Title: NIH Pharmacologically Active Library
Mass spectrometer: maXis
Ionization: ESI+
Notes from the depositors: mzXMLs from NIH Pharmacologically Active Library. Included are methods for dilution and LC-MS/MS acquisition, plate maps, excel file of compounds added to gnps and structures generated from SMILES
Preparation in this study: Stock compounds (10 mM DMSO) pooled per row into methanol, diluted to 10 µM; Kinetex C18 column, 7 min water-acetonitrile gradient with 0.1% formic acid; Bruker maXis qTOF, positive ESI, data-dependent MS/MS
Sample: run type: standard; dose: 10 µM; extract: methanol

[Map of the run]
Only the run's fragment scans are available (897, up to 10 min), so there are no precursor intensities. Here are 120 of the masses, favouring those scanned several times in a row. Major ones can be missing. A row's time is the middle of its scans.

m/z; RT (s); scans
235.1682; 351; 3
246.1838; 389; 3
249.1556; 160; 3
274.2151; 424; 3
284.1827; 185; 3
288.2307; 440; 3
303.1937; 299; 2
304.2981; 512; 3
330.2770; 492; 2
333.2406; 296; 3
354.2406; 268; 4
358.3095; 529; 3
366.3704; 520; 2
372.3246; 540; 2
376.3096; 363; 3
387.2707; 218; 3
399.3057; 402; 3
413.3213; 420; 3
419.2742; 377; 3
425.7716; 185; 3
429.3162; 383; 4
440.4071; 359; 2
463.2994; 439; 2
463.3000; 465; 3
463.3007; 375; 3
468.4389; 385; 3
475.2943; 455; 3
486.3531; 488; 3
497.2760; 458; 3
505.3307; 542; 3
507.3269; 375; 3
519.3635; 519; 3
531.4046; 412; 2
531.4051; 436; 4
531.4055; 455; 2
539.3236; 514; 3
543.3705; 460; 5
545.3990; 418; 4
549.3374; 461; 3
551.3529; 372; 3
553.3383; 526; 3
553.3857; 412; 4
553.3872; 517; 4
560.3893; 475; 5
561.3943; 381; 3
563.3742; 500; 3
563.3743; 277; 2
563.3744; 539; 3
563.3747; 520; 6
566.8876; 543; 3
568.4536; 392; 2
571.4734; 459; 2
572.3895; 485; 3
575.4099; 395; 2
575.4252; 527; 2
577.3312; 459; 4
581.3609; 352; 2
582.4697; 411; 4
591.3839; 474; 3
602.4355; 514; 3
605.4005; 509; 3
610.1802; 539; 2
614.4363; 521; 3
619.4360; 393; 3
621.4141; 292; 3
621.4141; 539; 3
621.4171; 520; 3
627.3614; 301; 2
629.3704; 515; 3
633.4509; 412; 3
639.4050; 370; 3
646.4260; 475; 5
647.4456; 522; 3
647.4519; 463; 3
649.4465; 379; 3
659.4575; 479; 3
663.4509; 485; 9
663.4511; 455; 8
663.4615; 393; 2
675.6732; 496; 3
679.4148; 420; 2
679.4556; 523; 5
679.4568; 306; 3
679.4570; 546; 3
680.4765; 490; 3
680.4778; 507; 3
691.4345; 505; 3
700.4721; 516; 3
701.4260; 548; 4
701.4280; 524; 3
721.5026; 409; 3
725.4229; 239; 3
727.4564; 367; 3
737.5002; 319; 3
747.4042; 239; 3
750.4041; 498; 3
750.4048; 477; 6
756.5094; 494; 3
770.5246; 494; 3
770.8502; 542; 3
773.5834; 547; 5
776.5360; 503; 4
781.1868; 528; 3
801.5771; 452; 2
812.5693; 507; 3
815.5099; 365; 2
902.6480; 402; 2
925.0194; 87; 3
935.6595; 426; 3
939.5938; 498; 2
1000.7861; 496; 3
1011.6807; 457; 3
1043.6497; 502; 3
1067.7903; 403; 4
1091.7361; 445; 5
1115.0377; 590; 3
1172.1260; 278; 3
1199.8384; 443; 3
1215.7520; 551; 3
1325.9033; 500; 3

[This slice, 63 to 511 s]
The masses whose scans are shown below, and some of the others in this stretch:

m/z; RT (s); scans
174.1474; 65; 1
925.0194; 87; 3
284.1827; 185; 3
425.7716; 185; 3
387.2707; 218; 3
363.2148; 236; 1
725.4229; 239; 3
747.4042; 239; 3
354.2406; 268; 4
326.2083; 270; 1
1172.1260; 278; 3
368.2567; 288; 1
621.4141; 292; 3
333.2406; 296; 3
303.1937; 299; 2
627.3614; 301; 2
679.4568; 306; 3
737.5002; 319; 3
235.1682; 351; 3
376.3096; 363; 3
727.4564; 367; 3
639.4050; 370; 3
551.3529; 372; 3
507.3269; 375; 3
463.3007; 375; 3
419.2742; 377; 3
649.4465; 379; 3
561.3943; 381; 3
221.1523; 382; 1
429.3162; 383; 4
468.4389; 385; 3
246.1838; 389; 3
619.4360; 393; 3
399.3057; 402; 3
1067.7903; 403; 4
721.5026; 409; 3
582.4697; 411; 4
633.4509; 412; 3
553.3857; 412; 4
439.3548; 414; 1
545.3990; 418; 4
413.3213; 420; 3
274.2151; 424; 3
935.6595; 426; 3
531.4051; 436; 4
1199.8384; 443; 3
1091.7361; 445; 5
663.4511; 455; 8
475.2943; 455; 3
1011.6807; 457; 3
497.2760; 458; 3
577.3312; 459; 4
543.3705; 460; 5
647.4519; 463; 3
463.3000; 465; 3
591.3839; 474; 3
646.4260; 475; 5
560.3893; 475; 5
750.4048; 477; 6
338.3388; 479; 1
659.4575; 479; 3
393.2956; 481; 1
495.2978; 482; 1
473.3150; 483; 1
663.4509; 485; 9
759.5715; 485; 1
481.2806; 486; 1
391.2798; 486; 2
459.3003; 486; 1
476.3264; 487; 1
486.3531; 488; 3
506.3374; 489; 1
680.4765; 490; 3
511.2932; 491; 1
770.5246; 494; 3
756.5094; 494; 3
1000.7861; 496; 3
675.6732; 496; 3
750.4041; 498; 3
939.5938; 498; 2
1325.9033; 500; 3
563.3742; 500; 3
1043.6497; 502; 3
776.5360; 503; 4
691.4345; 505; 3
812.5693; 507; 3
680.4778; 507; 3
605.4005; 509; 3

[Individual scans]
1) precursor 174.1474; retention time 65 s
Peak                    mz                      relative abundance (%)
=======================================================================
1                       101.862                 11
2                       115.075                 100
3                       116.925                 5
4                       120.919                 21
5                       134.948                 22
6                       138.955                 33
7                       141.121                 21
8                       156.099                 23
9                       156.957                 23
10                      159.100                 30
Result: Best ion formula, uncertain: C9H20NO2+. Much of the strong signal is not assigned to this ion.

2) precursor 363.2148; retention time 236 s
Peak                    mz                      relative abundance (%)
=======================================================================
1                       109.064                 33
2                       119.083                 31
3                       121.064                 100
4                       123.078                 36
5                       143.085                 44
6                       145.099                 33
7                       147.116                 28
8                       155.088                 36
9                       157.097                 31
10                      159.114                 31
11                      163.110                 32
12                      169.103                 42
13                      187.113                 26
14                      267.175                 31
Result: Fragment formulas: 143.085 C11H11+, 121.064 C8H9O+. Likely Hydrocortisone, CC12CCC(=O)C=C1CCC1C2C(O)CC2(C)C1CCC2(O)C(=O)CO (C21H30O5, [M+H]+). (p = 0.71). Class: Steroids and steroid derivatives.
Possible structures for C21H30O5 [M+H]+ (probability): Hydrocortisone, CC12CCC(=O)C=C1CCC1C2C(O)CC2(C)C1CCC2(O)C(=O)CO 0.71 | CC12CCC(=O)C=C1CCC1(O)C2CCC2(C)C1CCC2(O)C(=O)CO 0.04 | other 0.25

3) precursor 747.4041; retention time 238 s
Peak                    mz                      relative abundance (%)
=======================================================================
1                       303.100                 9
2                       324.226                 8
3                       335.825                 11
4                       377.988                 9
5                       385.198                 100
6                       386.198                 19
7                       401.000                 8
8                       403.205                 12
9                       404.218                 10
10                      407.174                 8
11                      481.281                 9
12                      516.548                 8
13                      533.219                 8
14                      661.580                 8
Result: Comes out with scan 2, and the two masses fit one molecule, C21H30O5, as [M+H]+ there and [2M+Na]+ here. That would make the ion C42H60NaO10+.

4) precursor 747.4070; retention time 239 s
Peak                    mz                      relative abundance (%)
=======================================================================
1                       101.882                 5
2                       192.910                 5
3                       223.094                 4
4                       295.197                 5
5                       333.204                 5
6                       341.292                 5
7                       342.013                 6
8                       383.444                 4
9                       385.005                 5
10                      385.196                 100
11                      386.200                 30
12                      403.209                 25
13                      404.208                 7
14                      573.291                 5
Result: Comes out with scan 2, and together they fit one molecule, C21H30O5, as [M+H]+ there and [2M+Na]+ here. That would make the ion C42H60NaO10+.

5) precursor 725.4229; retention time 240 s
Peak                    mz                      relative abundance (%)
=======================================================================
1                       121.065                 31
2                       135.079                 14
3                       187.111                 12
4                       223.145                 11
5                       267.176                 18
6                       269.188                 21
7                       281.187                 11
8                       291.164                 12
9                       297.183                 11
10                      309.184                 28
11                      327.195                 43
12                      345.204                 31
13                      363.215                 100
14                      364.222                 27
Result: Comes out with scan 2, and the two masses fit one molecule, C21H30O5, as [M+H]+ there and [2M+H]+ here. So this ion is probably C42H61O10+.

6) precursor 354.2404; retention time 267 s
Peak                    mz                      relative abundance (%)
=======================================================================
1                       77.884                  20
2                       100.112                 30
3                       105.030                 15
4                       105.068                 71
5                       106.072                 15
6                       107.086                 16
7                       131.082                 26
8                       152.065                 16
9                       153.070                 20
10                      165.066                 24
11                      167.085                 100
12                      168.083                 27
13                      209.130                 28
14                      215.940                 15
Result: Fragments: 209.130 C16H17+, 167.085 C13H11+, 153.070 C12H9+, 107.086 C8H11+, 100.112 C6H14N+. Tentatively Proadifen, CCCC(C(=O)OCCN(CC)CC)(c1ccccc1)c1ccccc1 (C23H31NO2, [M+H]+). Much of the strong signal is not assigned to this ion.

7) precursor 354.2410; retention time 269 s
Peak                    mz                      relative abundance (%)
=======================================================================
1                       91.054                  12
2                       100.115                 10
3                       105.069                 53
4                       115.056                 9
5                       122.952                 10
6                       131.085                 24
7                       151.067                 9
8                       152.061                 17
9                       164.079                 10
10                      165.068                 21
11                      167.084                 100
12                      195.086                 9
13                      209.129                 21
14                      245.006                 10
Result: Assigned product ions: 167.084 C13H11+, 165.068 C13H9+, 131.085 C10H11+, 105.069 C8H9+, 91.054 C7H7+. The ion is C23H32NO2+. (p = 0.99) Class: Benzene and substituted derivatives.

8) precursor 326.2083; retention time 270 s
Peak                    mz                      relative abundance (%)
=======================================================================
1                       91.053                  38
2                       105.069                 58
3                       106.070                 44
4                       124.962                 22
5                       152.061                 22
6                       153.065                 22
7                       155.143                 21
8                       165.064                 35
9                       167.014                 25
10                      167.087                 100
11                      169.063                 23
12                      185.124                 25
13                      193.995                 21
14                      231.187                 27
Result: Fragments: 167.087 C13H11+, 105.069 C8H9+. Best ion formula, uncertain: C21H28NO2+.

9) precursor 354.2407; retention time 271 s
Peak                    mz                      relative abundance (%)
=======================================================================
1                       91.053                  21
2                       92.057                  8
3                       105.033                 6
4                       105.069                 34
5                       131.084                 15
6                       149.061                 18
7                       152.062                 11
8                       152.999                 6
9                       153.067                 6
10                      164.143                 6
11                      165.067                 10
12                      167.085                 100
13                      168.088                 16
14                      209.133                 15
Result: Fragments: 209.133 C16H17+, 167.085 C13H11+, 149.061 C9H9O2+, 131.084 C10H11+, 105.069 C8H9+, 91.053 C7H7+. The ion is C23H32NO2+. (p = 1.00) Class: Benzene and substituted derivatives.

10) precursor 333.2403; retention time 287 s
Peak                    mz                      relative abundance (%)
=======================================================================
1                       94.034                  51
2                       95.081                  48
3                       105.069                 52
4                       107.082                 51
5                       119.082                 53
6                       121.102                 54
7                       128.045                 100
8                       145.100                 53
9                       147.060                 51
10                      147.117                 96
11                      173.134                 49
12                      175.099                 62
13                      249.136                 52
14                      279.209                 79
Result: Best ion formula, uncertain: C21H33O3+. This scan alone may not settle the call. Much of the strong signal is not assigned to this ion.

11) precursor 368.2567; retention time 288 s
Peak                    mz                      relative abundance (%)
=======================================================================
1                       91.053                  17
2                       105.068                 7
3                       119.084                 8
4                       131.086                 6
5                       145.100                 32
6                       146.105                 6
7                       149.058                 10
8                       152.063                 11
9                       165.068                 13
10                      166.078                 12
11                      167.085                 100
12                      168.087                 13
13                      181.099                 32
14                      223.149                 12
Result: Peaks explained: 167.085 C13H11+, 145.100 C11H13+. Best ion formula, uncertain: C24H34NO2+. (p = 0.75) Class: Benzene and substituted derivatives.

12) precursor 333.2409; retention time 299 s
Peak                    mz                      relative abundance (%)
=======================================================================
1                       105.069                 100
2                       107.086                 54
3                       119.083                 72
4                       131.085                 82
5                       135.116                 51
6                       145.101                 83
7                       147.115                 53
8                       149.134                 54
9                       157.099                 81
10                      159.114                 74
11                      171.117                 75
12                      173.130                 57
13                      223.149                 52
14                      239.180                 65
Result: Fragment formulas: 239.180 C18H23+, 171.117 C13H15+, 157.099 C12H13+, 145.101 C11H13+, 131.085 C10H11+, 105.069 C8H9+. The ion is C21H33O3+. (p = 0.99).
Possible structures for C21H32O3 [M+H]+ (probability): Alfaxalone, CC(=O)C1CCC2C3CCC4CC(O)CCC4(C)C3C(=O)CC12C 0.26 | 21-Hydroxypregnenolone, CC12CCC(O)CC1=CCC1C2CCC2(C)C(C(=O)CO)CCC12 0.04 | other 0.70

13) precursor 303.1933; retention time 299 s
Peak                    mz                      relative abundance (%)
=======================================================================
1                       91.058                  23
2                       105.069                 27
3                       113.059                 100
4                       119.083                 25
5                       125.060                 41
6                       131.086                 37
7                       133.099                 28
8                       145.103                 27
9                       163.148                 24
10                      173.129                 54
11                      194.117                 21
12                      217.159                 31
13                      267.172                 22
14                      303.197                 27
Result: Assigned ions: 217.159 C15H21O+, 131.086 C10H11+, 125.060 C7H9O2+, 113.059 C6H9O2+. Best ion formula, uncertain: C19H27O3+. Much of the strong signal is not assigned to this ion.

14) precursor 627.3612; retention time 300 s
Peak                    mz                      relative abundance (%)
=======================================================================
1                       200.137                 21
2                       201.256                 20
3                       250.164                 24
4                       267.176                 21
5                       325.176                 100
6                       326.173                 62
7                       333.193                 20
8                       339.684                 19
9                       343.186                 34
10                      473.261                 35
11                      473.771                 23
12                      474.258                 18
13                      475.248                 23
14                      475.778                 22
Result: Tentatively formestane, CC12CCC3C(CCC4=C(O)C(=O)CCC43C)C1CCC2=O or a related isomer (C19H26O3, [2M+Na]+). Another ion of the same compound would help confirm this. (p = 0.51)

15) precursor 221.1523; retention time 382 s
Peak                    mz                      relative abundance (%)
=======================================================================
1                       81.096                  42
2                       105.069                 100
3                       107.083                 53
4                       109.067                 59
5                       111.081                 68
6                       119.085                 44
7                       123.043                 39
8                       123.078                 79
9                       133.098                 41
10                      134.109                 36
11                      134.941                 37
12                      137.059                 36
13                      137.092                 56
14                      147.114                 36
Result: Fragments: 137.059 C8H9O2+, 123.043 C7H7O2+, 119.085 C9H11+, 111.081 C7H11O+, 105.069 C8H9+. Best ion formula, uncertain: C14H21O2+. Much of the strong signal is not assigned to this ion.

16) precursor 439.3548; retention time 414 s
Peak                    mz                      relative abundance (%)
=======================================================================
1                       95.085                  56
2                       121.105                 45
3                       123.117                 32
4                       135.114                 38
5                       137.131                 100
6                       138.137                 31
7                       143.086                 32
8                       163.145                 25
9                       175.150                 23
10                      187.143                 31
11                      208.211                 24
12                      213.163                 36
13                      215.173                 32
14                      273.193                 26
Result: Assigned ions: 137.131 C10H17+, 95.085 C7H11+. Best ion formula, uncertain: C30H47O2+. Much of the strong signal is not assigned to this ion.

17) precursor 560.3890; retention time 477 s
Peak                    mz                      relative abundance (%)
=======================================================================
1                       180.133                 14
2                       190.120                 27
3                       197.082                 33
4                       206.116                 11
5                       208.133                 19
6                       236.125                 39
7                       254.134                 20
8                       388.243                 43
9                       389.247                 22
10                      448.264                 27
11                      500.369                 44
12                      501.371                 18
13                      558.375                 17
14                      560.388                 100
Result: Assigned ions: 388.243 C21H35NNaO4+, 197.082 C10H13O4+. Likely formula C31H55NO6 ([M+Na]+, ion C31H55NNaO6+). (p = 0.80)

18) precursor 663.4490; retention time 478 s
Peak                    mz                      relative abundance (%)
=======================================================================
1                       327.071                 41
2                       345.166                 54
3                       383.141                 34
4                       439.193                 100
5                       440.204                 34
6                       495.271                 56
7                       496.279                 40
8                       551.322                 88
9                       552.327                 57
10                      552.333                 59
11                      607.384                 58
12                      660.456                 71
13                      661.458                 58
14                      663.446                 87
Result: Best ion formula, uncertain: C42H64O4P+. This scan alone may not settle the call.

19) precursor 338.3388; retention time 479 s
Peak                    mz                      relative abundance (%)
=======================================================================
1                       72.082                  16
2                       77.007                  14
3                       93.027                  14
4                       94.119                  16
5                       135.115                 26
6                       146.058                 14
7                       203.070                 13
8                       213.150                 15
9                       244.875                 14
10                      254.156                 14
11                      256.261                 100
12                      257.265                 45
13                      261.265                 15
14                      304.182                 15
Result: Best ion formula, uncertain: C22H44NO+. This scan alone may not settle the call. Much of the strong signal is not assigned to this ion.

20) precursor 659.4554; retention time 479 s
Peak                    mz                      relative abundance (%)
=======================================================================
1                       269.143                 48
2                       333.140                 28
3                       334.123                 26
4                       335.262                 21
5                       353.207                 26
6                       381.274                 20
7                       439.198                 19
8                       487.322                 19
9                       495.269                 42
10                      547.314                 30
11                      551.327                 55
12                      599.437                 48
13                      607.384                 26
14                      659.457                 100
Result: Best ion formula, uncertain: C36H64N2NaO7+. This spectrum alone may not be enough to confirm it. (p = 0.54)

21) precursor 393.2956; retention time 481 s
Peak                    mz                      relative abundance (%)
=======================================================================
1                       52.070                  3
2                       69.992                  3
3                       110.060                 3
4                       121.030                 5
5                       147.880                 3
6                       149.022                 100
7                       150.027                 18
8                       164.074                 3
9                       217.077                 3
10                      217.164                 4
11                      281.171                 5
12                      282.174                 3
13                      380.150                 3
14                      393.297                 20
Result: Likely formula C22H42O4 ([M+Na]+, ion C22H42NaO4+).

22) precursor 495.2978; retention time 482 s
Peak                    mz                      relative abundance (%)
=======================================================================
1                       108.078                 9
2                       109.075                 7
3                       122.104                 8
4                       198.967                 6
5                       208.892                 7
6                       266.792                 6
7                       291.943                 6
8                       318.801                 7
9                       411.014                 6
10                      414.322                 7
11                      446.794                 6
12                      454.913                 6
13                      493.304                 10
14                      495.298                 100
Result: Best ion formula, uncertain: C29H45NaO3P+. Another ion of the same compound would help confirm this.

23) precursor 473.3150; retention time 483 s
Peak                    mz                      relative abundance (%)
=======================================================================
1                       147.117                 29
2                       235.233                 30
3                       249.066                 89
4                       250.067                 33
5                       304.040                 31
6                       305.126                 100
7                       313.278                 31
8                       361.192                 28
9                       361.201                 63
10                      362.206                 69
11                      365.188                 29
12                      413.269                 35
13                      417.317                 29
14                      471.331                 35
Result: Best ion formula, uncertain: C29H46O3P+. This scan alone may not settle the call. Much of the strong signal is not assigned to this ion.

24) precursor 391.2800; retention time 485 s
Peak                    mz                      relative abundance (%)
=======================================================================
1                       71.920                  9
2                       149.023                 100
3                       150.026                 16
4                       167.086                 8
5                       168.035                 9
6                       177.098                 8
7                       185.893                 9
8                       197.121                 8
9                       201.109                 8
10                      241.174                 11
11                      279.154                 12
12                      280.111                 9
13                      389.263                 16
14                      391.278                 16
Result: Best ion formula, uncertain: C22H40NaO4+. Another ion of the same compound would help confirm this.

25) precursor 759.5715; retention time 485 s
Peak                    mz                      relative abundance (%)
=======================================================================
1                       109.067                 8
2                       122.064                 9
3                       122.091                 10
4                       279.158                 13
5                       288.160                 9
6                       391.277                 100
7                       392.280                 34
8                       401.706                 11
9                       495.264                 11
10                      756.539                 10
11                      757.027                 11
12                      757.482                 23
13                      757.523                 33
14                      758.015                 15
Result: Best ion formula, uncertain: C44H80NaO8+. This scan alone may not settle the call. (p = 0.73)

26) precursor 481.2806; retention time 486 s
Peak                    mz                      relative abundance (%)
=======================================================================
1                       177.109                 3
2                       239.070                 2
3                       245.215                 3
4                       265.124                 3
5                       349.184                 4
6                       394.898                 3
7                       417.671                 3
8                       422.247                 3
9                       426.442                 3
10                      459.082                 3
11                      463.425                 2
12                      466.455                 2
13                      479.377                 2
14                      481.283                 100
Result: Best ion formula, uncertain: C30H38N2NaO2+. Another ion of the same compound would help confirm this.

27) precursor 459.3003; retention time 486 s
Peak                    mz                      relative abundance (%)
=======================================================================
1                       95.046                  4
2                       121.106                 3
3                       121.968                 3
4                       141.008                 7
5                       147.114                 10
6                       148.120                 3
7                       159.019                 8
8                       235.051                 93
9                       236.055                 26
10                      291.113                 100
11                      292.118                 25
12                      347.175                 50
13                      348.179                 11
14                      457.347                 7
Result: Likely formula C28H43O3P ([M+H]+, ion C28H44O3P+). (p = 0.82). Class: Benzene and substituted derivatives. This scan alone may not settle the call.
Possible structures for C28H43O3P [M+H]+ (probability): bis(2,4-ditert-butylphenyl) hydrogen phosphite, CC(C)(C)c1ccc(OP(O)Oc2ccc(C(C)(C)C)cc2C(C)(C)C)c(C(C)(C)C)c1 0.40 | bis(3,5-ditert-butylphenyl) hydrogen phosphite, CC(C)(C)c1cc(OP(O)Oc2cc(C(C)(C)C)cc(C(C)(C)C)c2)cc(C(C)(C)C)c1 0.03 | bis(3,4-ditert-butylphenyl) hydrogen phosphite, CC(C)(C)c1ccc(OP(O)Oc2ccc(C(C)(C)C)c(C(C)(C)C)c2)cc1C(C)(C)C 0.03 | other 0.54

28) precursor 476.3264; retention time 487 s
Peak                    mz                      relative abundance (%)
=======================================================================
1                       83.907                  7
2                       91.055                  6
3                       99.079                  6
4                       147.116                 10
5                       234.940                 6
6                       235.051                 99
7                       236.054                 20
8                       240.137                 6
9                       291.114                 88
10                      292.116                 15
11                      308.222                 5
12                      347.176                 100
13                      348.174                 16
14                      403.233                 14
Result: Comes out with scan 27, and the two masses fit one molecule, C28H43O3P, as [M+H]+ there and [M+NH4]+ here. Peaks explained: 347.176 C20H28O3P+, 291.114 C16H20O3P+. Tentatively bis(2,4-ditert-butylphenyl) hydrogen phosphite, CC(C)(C)c1ccc(OP(O)Oc2ccc(C(C)(C)C)cc2C(C)(C)C)c(C(C)(C)C)c1 (C28H43O3P, [M+NH4]+). (p = 0.53). Class: Benzene and substituted derivatives.
Possible structures for C28H43O3P [M+NH4]+ (probability): bis(2,4-ditert-butylphenyl) hydrogen phosphite, CC(C)(C)c1ccc(OP(O)Oc2ccc(C(C)(C)C)cc2C(C)(C)C)c(C(C)(C)C)c1 0.53 | other 0.47

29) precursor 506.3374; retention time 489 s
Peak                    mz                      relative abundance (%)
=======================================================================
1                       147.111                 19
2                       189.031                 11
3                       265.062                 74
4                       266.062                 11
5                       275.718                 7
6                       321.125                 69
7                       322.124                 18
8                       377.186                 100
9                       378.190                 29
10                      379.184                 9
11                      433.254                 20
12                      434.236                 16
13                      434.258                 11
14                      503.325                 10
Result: Best ion formula, uncertain: C31H44N3O3+. (p = 0.59)

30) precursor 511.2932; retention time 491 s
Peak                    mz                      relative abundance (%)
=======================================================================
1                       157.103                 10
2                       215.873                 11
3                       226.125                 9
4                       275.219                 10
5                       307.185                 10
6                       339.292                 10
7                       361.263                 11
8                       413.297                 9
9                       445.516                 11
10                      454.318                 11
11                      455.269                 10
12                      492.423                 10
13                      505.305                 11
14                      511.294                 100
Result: The ion is C29H45NaO4P+. Another ion of the same compound would help confirm this.

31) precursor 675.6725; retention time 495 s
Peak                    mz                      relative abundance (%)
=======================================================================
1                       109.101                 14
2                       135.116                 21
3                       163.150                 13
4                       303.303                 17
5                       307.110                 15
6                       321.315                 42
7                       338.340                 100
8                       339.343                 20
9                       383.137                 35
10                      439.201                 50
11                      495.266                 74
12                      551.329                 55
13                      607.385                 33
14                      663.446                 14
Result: Best ion formula, uncertain: C44H87N2O2+. Another ion of the same compound would help confirm this. Much of the strong signal is not assigned to this ion.

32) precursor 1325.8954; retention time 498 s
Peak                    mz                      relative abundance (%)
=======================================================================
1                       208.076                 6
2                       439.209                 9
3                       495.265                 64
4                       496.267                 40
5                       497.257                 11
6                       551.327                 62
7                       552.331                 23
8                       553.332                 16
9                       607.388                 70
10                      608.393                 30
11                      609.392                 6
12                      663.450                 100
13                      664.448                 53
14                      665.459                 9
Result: Best ion formula, uncertain: C84H127O8P2+. Another ion of the same compound would help confirm this. Much of the strong signal is not assigned to this ion.

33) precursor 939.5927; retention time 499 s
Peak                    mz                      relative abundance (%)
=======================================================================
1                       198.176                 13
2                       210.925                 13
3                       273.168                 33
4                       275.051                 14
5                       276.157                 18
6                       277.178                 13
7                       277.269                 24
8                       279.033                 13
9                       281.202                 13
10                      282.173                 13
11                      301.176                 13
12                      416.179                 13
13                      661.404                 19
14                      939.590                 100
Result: Best ion formula, uncertain: C56H84NaO10+. Another ion of the same compound would help confirm this. (p = 0.64)

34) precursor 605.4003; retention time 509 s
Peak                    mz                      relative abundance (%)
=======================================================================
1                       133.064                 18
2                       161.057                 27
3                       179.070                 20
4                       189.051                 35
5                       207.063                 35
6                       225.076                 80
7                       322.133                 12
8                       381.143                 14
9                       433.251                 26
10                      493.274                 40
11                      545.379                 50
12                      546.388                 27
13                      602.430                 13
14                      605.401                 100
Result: Peaks explained: 493.274 C25H42NaO8+, 225.076 C11H13O5+, 189.051 C9H10NaO3+. Best ion formula, uncertain: C33H58NaO8+. (p = 0.58)

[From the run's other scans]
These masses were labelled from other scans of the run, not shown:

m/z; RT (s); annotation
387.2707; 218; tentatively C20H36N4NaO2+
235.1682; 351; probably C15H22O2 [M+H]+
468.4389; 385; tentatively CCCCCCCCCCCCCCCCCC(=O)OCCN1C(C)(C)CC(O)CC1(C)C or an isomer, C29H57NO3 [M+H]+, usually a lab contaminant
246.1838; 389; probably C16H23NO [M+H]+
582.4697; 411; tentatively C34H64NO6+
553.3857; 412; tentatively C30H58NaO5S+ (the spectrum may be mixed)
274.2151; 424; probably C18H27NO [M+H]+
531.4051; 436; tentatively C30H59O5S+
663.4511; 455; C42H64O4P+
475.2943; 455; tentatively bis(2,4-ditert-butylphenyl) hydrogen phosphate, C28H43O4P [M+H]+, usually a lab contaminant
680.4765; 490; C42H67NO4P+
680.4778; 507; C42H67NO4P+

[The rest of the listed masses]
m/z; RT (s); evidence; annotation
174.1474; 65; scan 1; tentatively C9H20NO2+ (the spectrum may be mixed)
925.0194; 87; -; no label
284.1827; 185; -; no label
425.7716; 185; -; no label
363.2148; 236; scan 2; likely Hydrocortisone, C21H30O5 [M+H]+
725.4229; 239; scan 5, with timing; probably [2M+H]+ of the molecule that gives 363.2148 (likely Hydrocortisone)
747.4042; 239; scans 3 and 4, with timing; probably [2M+Na]+ of the molecule that gives 363.2148 (likely Hydrocortisone)
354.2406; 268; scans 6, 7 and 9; tentatively Proadifen, C23H31NO2 [M+H]+ (the spectrum may be mixed)
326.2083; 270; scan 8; tentatively C21H28NO2+
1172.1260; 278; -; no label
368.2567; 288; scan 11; tentatively C24H34NO2+
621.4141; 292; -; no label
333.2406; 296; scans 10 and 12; tentatively C21H33O3+ (the spectrum may be mixed)
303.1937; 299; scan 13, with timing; probably [M+H]+ of the molecule that gives 627.3614 (tentatively formestane or an isomer)
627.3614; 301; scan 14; tentatively formestane or an isomer, C19H26O3 [2M+Na]+
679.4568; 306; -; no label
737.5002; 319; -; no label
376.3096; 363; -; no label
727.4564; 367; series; likely an ethoxylated polymer, one of a series with steps of C2H4O
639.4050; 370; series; likely an ethoxylated polymer, one of a series with steps of C2H4O
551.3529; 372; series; likely an ethoxylated polymer, one of a series with steps of C2H4O
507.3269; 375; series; likely an ethoxylated polymer, one of a series with steps of C2H4O
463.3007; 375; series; likely an ethoxylated polymer, one of a series with steps of C2H4O
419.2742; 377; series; likely an ethoxylated polymer, one of a series with steps of C2H4O
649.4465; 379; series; likely an ethoxylated polymer, one of a series with steps of C2H4O
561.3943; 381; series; likely an ethoxylated polymer, one of a series with steps of C2H4O
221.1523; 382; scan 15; tentatively C14H21O2+ (the spectrum may be mixed)
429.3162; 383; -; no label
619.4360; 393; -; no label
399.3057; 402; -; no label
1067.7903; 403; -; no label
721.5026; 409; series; likely an ethoxylated polymer, one of a series with steps of C2H4O
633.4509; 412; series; likely an ethoxylated polymer, one of a series with steps of C2H4O
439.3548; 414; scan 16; tentatively C30H47O2+ (the spectrum may be mixed)
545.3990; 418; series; likely an ethoxylated polymer, one of a series with steps of C2H4O
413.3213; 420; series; likely an ethoxylated polymer, one of a series with steps of C2H4O
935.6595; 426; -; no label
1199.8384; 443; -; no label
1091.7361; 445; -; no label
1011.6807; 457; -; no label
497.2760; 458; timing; probably [M+Na]+ of the molecule that gives 475.2943 (C28H43O4P), usually a lab contaminant
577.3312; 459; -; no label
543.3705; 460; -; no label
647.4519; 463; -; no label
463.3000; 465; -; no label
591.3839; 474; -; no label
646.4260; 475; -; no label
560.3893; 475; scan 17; probably C31H55NO6 [M+Na]+
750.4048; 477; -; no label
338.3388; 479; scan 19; tentatively C22H44NO+ (the spectrum may be mixed)
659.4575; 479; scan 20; tentatively C36H64N2NaO7+
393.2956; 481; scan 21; probably C22H42O4 [M+Na]+
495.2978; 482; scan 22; tentatively C29H45NaO3P+
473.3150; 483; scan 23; tentatively C29H46O3P+ (the spectrum may be mixed)
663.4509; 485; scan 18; tentatively C42H64O4P+
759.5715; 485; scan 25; tentatively C44H80NaO8+
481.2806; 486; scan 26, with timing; tentatively C30H38N2NaO2+, though it may just be [M+Na]+ of the molecule that gives 476.3264 (C28H43O3P), usually a lab contaminant
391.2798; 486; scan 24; tentatively C22H40NaO4+
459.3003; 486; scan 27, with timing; probably [M+H]+ of the molecule that gives 476.3264 (C28H43O3P), usually a lab contaminant
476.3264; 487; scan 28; tentatively bis(2,4-ditert-butylphenyl) hydrogen phosphite, C28H43O3P [M+NH4]+, usually a lab contaminant
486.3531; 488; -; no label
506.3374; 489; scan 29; tentatively C31H44N3O3+
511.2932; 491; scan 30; probably C29H45NaO4P+
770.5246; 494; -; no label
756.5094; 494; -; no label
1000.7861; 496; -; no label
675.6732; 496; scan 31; tentatively C44H87N2O2+ (the spectrum may be mixed)
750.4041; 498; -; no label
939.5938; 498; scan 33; tentatively C56H84NaO10+
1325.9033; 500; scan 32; tentatively C84H127O8P2+ (the spectrum may be mixed)
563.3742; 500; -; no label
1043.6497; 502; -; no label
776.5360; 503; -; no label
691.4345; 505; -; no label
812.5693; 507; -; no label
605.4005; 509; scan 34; tentatively C33H58NaO8+

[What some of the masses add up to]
- At 236 s, 3 masses probably come from one molecule, likely Hydrocortisone (C21H30O5): 363.2148 [M+H]+, 725.4229 [2M+H]+ and 747.4042 [2M+Na]+.
- At 301 s, 2 masses probably come from one molecule, tentatively formestane or an isomer (C19H26O3): 627.3614 [2M+Na]+ and 303.1937 [M+H]+.
- At 455 s, 2 masses probably come from one molecule, tentatively bis(2,4-ditert-butylphenyl) hydrogen phosphate (C28H43O4P), usually a lab contaminant: 475.2943 [M+H]+ and 497.2760 [M+Na]+.
- At 487 s, 2 masses probably come from one molecule, tentatively bis(2,4-ditert-butylphenyl) hydrogen phosphite (C28H43O3P), usually a lab contaminant: 476.3264 [M+NH4]+ and 459.3003 [M+H]+.